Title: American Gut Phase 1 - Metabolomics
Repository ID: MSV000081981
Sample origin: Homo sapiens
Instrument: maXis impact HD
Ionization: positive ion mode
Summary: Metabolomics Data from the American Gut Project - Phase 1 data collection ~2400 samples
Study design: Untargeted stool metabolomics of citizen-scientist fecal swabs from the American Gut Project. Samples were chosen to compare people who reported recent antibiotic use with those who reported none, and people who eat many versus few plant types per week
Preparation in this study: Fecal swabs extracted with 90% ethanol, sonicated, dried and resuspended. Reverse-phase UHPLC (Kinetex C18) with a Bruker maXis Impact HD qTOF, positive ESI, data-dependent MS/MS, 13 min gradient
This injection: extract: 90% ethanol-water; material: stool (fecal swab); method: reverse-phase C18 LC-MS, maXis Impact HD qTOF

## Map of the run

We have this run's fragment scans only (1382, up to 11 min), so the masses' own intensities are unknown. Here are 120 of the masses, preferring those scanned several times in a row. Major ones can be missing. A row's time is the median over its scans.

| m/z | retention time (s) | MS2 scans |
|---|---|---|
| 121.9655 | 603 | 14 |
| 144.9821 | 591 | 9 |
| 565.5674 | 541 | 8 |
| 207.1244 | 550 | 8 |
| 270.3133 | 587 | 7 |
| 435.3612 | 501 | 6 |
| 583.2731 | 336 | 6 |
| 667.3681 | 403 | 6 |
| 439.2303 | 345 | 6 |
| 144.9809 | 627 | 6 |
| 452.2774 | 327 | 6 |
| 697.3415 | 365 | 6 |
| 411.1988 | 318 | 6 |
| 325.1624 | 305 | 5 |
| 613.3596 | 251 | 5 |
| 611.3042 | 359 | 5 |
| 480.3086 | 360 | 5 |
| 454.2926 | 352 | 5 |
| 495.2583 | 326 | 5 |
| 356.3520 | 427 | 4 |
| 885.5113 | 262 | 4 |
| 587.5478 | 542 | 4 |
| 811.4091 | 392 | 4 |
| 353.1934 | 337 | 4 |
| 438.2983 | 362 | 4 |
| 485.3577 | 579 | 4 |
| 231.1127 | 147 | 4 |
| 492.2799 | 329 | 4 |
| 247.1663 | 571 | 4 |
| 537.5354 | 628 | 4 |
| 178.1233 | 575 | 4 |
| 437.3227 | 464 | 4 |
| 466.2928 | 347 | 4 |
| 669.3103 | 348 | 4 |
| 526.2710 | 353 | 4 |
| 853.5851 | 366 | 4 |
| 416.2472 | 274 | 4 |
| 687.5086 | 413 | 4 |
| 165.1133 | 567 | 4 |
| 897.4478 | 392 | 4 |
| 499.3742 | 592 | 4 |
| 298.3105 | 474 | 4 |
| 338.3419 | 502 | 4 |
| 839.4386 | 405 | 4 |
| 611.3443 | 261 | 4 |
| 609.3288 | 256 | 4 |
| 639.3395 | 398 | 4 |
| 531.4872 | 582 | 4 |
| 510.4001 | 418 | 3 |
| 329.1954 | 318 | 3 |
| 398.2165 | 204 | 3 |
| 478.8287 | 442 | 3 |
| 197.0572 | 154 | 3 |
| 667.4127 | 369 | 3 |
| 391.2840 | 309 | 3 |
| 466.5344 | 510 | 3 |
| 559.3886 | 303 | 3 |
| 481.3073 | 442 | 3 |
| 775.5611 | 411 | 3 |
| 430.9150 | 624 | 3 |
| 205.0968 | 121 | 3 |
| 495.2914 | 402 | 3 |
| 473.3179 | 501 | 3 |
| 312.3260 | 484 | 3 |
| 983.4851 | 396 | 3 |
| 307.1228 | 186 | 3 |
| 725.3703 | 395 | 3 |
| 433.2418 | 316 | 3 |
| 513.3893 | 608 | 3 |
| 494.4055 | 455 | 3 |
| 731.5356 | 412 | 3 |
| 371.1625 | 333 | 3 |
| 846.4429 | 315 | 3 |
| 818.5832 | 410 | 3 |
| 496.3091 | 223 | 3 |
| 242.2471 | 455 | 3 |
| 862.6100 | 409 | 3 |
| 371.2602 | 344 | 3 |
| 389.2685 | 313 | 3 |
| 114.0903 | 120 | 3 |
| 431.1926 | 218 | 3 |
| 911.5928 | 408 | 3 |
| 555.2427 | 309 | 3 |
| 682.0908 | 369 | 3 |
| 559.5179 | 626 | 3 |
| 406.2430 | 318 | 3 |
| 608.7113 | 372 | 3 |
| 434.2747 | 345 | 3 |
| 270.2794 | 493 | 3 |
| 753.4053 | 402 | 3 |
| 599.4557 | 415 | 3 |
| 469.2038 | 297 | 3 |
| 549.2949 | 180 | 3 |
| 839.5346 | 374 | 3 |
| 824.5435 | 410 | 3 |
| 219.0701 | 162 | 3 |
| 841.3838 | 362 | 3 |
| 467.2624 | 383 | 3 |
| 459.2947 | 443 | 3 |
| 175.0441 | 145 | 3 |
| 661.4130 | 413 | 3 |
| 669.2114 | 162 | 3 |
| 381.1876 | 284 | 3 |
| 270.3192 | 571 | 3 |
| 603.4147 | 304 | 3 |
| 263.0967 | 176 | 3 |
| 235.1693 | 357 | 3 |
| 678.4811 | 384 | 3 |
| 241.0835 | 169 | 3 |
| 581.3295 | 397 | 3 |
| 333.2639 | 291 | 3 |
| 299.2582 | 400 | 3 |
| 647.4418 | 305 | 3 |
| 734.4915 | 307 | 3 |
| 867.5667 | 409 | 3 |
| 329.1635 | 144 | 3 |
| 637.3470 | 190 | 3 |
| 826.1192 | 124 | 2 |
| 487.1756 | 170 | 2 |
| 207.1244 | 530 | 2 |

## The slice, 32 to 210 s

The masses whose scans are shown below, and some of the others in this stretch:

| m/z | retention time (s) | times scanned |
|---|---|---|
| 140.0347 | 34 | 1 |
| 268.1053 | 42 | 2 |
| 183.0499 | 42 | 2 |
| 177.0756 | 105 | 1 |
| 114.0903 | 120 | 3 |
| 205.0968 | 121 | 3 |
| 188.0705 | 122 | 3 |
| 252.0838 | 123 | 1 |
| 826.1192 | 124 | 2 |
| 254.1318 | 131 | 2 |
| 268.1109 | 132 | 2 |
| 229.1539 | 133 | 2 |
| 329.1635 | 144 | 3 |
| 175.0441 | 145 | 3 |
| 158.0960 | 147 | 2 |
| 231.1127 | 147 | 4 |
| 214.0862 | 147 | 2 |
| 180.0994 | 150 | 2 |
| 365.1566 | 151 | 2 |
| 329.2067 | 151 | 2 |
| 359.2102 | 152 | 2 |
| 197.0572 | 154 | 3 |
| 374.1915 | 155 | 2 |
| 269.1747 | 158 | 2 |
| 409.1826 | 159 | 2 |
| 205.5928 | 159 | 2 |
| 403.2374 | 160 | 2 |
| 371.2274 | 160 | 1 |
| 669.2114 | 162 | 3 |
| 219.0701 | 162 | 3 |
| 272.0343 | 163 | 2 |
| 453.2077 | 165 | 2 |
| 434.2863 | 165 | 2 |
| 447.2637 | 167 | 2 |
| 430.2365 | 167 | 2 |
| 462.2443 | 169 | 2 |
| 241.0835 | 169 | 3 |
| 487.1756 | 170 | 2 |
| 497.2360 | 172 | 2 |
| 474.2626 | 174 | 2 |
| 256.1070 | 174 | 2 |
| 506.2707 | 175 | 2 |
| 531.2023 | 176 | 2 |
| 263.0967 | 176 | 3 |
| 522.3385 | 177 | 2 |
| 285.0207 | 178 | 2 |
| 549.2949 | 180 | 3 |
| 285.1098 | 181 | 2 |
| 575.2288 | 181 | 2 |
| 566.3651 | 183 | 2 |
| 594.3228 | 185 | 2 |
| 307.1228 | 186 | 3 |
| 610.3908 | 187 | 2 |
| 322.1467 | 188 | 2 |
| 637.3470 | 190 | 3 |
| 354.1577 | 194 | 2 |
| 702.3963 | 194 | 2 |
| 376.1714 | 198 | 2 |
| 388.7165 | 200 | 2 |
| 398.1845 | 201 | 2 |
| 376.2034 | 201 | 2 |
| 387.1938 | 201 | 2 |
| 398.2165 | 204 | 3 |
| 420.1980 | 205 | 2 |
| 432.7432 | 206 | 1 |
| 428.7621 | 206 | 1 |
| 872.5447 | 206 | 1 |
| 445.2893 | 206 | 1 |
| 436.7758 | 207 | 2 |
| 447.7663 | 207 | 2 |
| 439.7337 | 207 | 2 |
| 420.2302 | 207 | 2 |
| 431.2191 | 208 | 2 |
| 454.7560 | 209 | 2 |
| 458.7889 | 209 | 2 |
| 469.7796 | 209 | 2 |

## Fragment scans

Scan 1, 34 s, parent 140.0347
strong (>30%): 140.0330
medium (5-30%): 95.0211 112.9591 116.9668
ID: Best ion formula, uncertain: C6H6NO3+. This scan alone may not settle the call.

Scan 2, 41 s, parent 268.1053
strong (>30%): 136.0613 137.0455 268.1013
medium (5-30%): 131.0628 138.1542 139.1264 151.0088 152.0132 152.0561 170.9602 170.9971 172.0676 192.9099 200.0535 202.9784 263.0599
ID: Tentatively Adenosine, Nc1ncnc2c1ncn2C1OC(CO)C(O)C1O or a related isomer (C10H13N5O4, [M+H]+). This scan alone may not settle the call.
Fragment ions:
136.0613: C5H6N5+
137.0455: C5H5N4O+
152.0561: C5H6N5O+
268.1013: C10H14N5O4+ (precursor)
Possible structures for C10H13N5O4 [M+H]+ (probability):
Adenosine, Nc1ncnc2c1ncn2C1OC(CO)C(O)C1O (0.23)
2-(6-aminopurin-9-yl)-5-methoxyoxolane-3,4-diol, COC1OC(n2cnc3c(N)ncnc32)C(O)C1O (0.06)
2-(hydroxymethyl)-5-(2-imino-1H-purin-9-yl)oxolane-3,4-diol, N=c1nc2c(c[nH]1)ncn2C1OC(CO)C(O)C1O (0.03)
something else (0.68)

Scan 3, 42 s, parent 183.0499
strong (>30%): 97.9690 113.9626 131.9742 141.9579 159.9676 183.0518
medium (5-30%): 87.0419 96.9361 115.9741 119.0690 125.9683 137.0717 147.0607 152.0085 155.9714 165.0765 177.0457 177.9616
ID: Best ion formula, uncertain: C6H7N4O3+. This scan alone may not settle the call. Some main peaks are unassigned, so the spectrum may be mixed.

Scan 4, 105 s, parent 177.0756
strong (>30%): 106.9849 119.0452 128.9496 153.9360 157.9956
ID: Best ion formula, uncertain: C7H13O5+.

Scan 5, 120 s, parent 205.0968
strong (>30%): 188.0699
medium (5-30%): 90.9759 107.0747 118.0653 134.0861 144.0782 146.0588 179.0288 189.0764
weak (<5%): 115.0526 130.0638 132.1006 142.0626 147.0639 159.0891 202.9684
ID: Likely Tryptophan, NC(Cc1c[nH]c2ccccc12)C(=O)O (C11H12N2O2, [M+H]+). Likely class: Indoles and derivatives. This scan alone may not settle the call.
Fragment ions:
118.0653: C8H8N+ (piece *c1c[nH]c2ccccc12)
146.0588: C9H8NO+
188.0699: C11H10NO2+
Possible structures for C11H12N2O2 [M+H]+ (probability):
Tryptophan, NC(Cc1c[nH]c2ccccc12)C(=O)O (0.86)
something else (0.14)

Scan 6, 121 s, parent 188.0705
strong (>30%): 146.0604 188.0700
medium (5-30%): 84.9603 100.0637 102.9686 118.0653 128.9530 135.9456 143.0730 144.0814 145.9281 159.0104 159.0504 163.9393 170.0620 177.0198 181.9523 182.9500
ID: Appears at about the same time as scan 5, and the two masses fit one molecule, C11H12N2O2, as [M+H]+ there and [M+H-NH3]+ here. The ion is then C11H10NO2+.

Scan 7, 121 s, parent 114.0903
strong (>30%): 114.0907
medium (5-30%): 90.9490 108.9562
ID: Reads as inorganic or metal-containing ion. This scan alone may not settle the call.

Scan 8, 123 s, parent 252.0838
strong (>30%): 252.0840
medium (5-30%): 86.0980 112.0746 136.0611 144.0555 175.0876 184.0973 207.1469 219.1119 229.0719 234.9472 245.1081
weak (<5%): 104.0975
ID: Composition C10H15NNaO5+; not identified further. This ion alone may not settle the call.

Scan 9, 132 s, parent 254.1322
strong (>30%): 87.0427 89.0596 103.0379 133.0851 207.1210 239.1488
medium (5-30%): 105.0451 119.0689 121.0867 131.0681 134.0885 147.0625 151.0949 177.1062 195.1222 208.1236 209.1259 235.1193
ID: Low-mass fragments fit 103.0379 C4H7O3+.

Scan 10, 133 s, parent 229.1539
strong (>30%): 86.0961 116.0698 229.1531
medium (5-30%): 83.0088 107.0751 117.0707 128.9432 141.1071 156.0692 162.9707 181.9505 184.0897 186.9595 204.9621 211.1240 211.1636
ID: C11H21N2O3+; most likely C11H20N2O3 as [M+H]+. No structure assigned. Likely class: Carboxylic acids and derivatives. This scan alone may not settle the call.
Fragment ions:
86.0961: C5H12N+
116.0698: C5H10NO2+
229.1531: C11H21N2O3+ (precursor)
Possible structures for C11H20N2O3 [M+H]+ (probability):
H-Ile-Pro-OH, CCC(C)C(N)C(=O)N1CCCC1C(=O)O (0.09)
Leucylproline, CC(C)CC(N)C(=O)N1CCCC1C(=O)O (0.07)
something else (0.84)

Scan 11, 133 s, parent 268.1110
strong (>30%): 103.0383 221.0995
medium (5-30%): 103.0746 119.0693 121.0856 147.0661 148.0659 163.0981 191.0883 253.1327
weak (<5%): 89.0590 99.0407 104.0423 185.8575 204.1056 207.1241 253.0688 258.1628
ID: Unknown.

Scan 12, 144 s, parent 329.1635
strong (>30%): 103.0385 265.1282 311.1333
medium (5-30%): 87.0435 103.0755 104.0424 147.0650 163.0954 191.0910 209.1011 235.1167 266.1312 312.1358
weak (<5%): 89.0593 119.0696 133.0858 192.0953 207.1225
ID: Low-mass fragments fit 103.0755 C5H11O2+, 103.0385 C4H7O3+, 87.0435 C4H7O2+.

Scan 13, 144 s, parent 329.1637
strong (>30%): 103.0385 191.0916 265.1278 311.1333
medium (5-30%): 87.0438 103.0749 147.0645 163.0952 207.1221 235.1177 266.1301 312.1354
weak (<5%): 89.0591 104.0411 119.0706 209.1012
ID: Low-mass fragments fit 103.0385 C4H7O3+, 87.0438 C4H7O2+.

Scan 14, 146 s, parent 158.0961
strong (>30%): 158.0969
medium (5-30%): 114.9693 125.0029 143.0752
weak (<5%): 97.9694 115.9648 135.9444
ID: Composition C11H12N+; not identified further. This scan alone may not settle the call.

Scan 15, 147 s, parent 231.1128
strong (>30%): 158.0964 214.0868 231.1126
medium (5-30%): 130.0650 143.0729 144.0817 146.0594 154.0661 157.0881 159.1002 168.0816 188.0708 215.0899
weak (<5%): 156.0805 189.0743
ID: [M+H]+, C13H14N2O2, CC1NC(C(=O)O)Cc2c1[nH]c1ccccc21, Tetrahydroharman-3-carboxylic acid [level 2]. Compound class: Alkaloids and derivatives / Harmala alkaloids.
Fragment ions:
130.0650: C9H8N+ indolylmethyl (quinolinium)
143.0729: C10H9N+•
146.0594: C9H8NO+
156.0805: C11H10N+
158.0964: C11H12N+
188.0708: C11H10NO2+
214.0868: C13H12NO2+
231.1126: C13H15N2O2+ (precursor)

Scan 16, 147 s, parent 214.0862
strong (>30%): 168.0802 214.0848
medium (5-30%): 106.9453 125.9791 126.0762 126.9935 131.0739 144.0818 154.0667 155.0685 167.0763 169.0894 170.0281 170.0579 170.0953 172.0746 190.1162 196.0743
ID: Appears at about the same time as scan 15, and the two masses fit one molecule, C13H14N2O2, as [M+H]+ there and [M+H-NH3]+ here. The ion is then C13H12NO2+.
Fragment ions:
168.0802: C12H10N+
170.0953: C12H12N+
172.0746: C11H10NO+
196.0743: C13H10NO+
214.0848: C13H12NO2+ (precursor)
Possible structures for C13H11NO2 [M+H]+ (probability):
2,3-dihydro-1H-cyclopenta[b]quinoline-9-carboxylic acid, O=C(O)c1c2c(nc3ccccc13)CCC2 (0.11)
something else (0.89)

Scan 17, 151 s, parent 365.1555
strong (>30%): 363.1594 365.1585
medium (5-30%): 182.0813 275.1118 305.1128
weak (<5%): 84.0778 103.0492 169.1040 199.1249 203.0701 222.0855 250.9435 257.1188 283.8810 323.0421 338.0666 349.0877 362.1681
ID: Low-mass fragments fit 103.0492 C3H7N2O2+.

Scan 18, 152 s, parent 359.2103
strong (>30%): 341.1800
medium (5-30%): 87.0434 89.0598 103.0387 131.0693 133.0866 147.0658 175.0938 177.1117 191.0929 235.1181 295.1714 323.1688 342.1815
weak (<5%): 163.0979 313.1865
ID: Probably not a sample metabolite as such: magnesium adduct ion, MgC17H35O4S+.

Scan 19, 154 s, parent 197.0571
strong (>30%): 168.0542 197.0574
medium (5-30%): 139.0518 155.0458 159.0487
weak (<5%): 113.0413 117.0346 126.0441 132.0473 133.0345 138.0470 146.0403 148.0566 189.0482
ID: Best ion formula, uncertain: C11H10NaO2+. This ion alone may not settle the call.
Fragment ions:
155.0458: C9H8NaO+
168.0542: C10H9NaO+•

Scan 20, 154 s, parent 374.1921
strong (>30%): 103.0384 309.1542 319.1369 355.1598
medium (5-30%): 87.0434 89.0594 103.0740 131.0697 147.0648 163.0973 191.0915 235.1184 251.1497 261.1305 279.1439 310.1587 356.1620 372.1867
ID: Low-mass fragments fit 103.0384 C4H7O3+, 89.0594 C4H9O2+, 87.0434 C4H7O2+.

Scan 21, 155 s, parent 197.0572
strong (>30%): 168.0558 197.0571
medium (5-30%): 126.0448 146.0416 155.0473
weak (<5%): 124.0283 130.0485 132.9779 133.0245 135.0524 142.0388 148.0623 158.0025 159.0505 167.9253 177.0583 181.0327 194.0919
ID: Best ion formula, uncertain: C11H10NaO2+. This ion alone may not settle the call.

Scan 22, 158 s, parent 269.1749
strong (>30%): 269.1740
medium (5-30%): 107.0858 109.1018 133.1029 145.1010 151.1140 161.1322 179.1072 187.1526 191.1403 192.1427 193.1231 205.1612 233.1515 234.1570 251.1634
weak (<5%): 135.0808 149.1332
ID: Composition C15H25O4+; not identified further.

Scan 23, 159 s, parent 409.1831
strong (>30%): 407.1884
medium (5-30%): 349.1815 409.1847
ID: Composition C16H34KO9+; not identified further. This ion alone may not settle the call. Some main peaks are unassigned, so the spectrum may be mixed.

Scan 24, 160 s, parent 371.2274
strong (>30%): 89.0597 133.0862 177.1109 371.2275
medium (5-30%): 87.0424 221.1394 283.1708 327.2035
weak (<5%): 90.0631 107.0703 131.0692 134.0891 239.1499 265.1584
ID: Likely Octaethylene glycol, OCCOCCOCCOCCOCCOCCOCCOCCO (C16H34O9, [M+H]+). Likely class: Organooxygen compounds.
Fragment ions:
89.0597: C4H9O2+ (piece *CCOCCO)
107.0703: C4H11O3+ (piece *OCCOCCO)
133.0862: C6H13O3+ (piece *CCOCCOCCO)
177.1109: C8H17O4+ (piece *CCOCCOCCOCCO)
239.1499: C10H23O6+ (piece *OCCOCCOCCOCCOCCO)
371.2275: C16H35O9+ (precursor)
Possible structures for C16H34O9 [M+H]+ (probability):
Octaethylene glycol, OCCOCCOCCOCCOCCOCCOCCOCCO (0.89)
something else (0.11)

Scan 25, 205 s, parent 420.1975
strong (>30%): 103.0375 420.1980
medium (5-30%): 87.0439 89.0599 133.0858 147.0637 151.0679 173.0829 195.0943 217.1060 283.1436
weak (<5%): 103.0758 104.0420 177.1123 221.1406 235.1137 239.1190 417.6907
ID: Best ion formula, uncertain: C20H31NNaO7+. This ion alone may not settle the call.

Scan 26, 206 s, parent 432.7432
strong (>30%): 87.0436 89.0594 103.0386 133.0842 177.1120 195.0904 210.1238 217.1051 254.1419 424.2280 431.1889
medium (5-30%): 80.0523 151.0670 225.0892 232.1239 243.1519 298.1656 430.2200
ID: Low-mass fragments fit 103.0386 C4H7O3+, 89.0594 C4H9O2+, 87.0436 C4H7O2+. Commonly read as 89.0594 (polyethylene glycol unit), though other structures fit.

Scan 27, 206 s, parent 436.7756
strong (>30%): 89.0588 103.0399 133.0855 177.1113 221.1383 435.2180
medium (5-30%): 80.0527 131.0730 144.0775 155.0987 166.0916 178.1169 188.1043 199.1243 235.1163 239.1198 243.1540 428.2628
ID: Low-mass fragments fit 89.0588 C4H9O2+. Commonly read as 89.0588 (polyethylene glycol unit), though other structures fit.

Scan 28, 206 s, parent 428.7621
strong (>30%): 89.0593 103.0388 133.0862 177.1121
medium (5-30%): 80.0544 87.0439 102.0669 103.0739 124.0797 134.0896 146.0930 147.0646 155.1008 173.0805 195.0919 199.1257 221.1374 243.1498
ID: Low-mass fragments fit 133.0862 C6H13O3+, 103.0388 C4H7O3+, 89.0593 C4H9O2+, 87.0439 C4H7O2+. Commonly read as 133.0862 (polyethylene glycol unit), 89.0593 (polyethylene glycol unit), though other structures fit.

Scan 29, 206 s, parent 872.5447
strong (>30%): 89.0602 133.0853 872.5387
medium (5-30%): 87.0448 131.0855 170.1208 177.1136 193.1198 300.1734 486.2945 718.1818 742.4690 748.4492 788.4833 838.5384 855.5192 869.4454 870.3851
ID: Best ion formula, uncertain: C38H82NO20+. This scan alone may not settle the call.

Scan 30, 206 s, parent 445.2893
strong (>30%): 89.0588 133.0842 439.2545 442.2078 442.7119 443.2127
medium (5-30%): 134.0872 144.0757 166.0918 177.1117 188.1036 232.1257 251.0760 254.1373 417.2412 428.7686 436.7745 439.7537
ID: Low-mass fragments fit 144.0757 C5H10N3O2+, 89.0588 C4H9O2+. Commonly read as 89.0588 (polyethylene glycol unit), though other structures fit.

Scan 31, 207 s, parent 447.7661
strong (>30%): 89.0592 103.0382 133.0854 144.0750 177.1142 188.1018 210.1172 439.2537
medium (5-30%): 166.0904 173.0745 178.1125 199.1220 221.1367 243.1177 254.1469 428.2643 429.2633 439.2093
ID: Low-mass fragments fit 103.0382 C4H7O3+, 89.0592 C4H9O2+. Commonly read as 89.0592 (polyethylene glycol unit), though other structures fit.

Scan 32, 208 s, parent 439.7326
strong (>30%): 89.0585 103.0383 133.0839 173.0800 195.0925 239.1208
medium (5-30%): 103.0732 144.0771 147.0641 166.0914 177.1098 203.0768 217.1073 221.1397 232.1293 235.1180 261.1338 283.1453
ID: Low-mass fragments fit 103.0383 C4H7O3+.

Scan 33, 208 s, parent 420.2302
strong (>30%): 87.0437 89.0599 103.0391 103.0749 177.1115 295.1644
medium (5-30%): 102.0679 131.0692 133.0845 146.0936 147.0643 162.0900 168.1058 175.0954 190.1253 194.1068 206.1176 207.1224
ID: Best ion formula, uncertain: C25H30N3O3+. This scan alone may not settle the call.
Fragment ions:
87.0437: C4H7O2+
103.0391: C4H7O3+
103.0749: C5H11O2+
131.0692: C6H11O3+
206.1176: C12H16NO2+

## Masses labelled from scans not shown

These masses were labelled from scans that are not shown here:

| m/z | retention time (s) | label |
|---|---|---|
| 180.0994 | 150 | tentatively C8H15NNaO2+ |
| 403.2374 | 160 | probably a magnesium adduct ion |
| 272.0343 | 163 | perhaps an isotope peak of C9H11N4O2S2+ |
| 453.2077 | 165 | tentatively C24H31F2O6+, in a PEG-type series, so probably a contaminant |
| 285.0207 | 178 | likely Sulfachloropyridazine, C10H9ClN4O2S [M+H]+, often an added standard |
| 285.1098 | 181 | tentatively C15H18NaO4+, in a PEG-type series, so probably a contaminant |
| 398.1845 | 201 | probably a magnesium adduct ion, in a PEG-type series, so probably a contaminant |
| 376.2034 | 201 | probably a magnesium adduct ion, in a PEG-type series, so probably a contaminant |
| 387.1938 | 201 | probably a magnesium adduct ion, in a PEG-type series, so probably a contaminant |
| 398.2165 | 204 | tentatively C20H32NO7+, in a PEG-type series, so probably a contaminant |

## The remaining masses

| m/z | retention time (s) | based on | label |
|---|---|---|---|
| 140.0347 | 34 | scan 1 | tentatively C6H6NO3+ |
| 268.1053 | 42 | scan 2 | tentatively Adenosine or an isomer, C10H13N5O4 [M+H]+ |
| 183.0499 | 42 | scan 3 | tentatively C6H7N4O3+ (the spectrum may be mixed) |
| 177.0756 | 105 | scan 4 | tentatively C7H13O5+ |
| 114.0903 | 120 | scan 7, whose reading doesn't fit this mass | unassigned |
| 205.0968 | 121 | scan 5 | likely Tryptophan, C11H12N2O2 [M+H]+ |
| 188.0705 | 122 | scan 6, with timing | probably [M+H-NH3]+ of the molecule that gives 205.0968 (likely Tryptophan) |
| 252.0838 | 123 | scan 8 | probably C10H15NNaO5+ |
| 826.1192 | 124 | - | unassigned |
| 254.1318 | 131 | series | probably an ethoxylated polymer, in a series with steps of C2H4O |
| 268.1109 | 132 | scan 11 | unassigned |
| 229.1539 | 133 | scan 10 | probably C11H20N2O3 [M+H]+ |
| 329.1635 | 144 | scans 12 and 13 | unassigned |
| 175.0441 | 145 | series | probably an ethoxylated polymer, in a series with steps of C2H4O |
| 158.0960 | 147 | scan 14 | probably C11H12N+ |
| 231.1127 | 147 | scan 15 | putatively Tetrahydroharman-3-carboxylic acid, C13H14N2O2 [M+H]+ |
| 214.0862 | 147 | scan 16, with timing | probably [M+H-NH3]+ of the molecule that gives 231.1127 (putatively Tetrahydroharman-3-carboxylic acid) |
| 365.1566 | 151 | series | probably an ethoxylated polymer, in a series with steps of C2H4O |
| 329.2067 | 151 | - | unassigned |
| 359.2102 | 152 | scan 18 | probably a magnesium adduct ion |
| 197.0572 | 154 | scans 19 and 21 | tentatively C11H10NaO2+, in a PEG-type series, so probably a contaminant |
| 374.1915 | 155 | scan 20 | unassigned |
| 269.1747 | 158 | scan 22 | probably C15H25O4+ |
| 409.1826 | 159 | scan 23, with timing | probably [M+K]+ of the molecule that gives 371.2274 (likely Octaethylene glycol), usually a lab contaminant |
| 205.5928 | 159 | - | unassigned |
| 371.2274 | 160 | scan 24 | likely Octaethylene glycol, C16H34O9 [M+H]+, usually a lab contaminant |
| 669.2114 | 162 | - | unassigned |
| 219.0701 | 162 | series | probably an ethoxylated polymer, in a series with steps of C2H4O |
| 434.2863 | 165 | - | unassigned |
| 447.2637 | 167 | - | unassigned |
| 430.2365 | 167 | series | probably an ethoxylated polymer, in a series with steps of C2H4O |
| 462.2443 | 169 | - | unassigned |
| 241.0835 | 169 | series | probably an ethoxylated polymer, in a series with steps of C2H4O |
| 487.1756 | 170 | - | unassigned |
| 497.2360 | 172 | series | probably an ethoxylated polymer, in a series with steps of C2H4O |
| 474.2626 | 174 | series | probably an ethoxylated polymer, in a series with steps of C2H4O |
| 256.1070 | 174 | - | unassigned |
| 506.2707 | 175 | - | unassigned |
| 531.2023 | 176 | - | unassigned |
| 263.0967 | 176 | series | probably an ethoxylated polymer, in a series with steps of C2H4O |
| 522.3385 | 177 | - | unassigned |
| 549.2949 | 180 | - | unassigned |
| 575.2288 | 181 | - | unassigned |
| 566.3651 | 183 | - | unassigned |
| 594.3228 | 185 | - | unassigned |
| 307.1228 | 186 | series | probably an ethoxylated polymer, in a series with steps of C2H4O |
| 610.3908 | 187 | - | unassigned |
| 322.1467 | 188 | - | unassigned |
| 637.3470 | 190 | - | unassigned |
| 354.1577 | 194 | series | probably an ethoxylated polymer, in a series with steps of C2H4O |
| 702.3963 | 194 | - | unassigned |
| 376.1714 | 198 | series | probably an ethoxylated polymer, in a series with steps of C2H4O |
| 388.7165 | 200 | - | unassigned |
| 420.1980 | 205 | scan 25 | tentatively C20H31NNaO7+, in a PEG-type series, so probably a contaminant |
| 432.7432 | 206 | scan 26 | unassigned |
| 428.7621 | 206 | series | probably an ethoxylated polymer, in a series with steps of C2H4O |
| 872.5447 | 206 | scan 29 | tentatively C38H82NO20+ |
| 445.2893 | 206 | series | probably an ethoxylated polymer, in a series with steps of C2H4O |
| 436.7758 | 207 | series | probably an ethoxylated polymer, in a series with steps of C2H4O |
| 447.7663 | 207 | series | probably an ethoxylated polymer, in a series with steps of C2H4O |
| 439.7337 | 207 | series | probably an ethoxylated polymer, in a series with steps of C2H4O |
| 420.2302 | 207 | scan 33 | tentatively C25H30N3O3+ |
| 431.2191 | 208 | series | probably an ethoxylated polymer, in a series with steps of C2H4O |
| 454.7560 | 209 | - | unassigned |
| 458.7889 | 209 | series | probably an ethoxylated polymer, in a series with steps of C2H4O |
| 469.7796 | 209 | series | probably an ethoxylated polymer, in a series with steps of C2H4O |

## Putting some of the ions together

- At 121 s, 2 masses probably come from one molecule, likely Tryptophan (C11H12N2O2): 205.0968 [M+H]+ and 188.0705 [M+H-NH3]+.
- At 147 s, 2 masses probably come from one molecule, putatively Tetrahydroharman-3-carboxylic acid (C13H14N2O2): 231.1127 [M+H]+ and 214.0862 [M+H-NH3]+.
- At 160 s, 2 masses probably come from one molecule, likely Octaethylene glycol (C16H34O9), usually a lab contaminant: 371.2274 [M+H]+ and 409.1826 [M+K]+.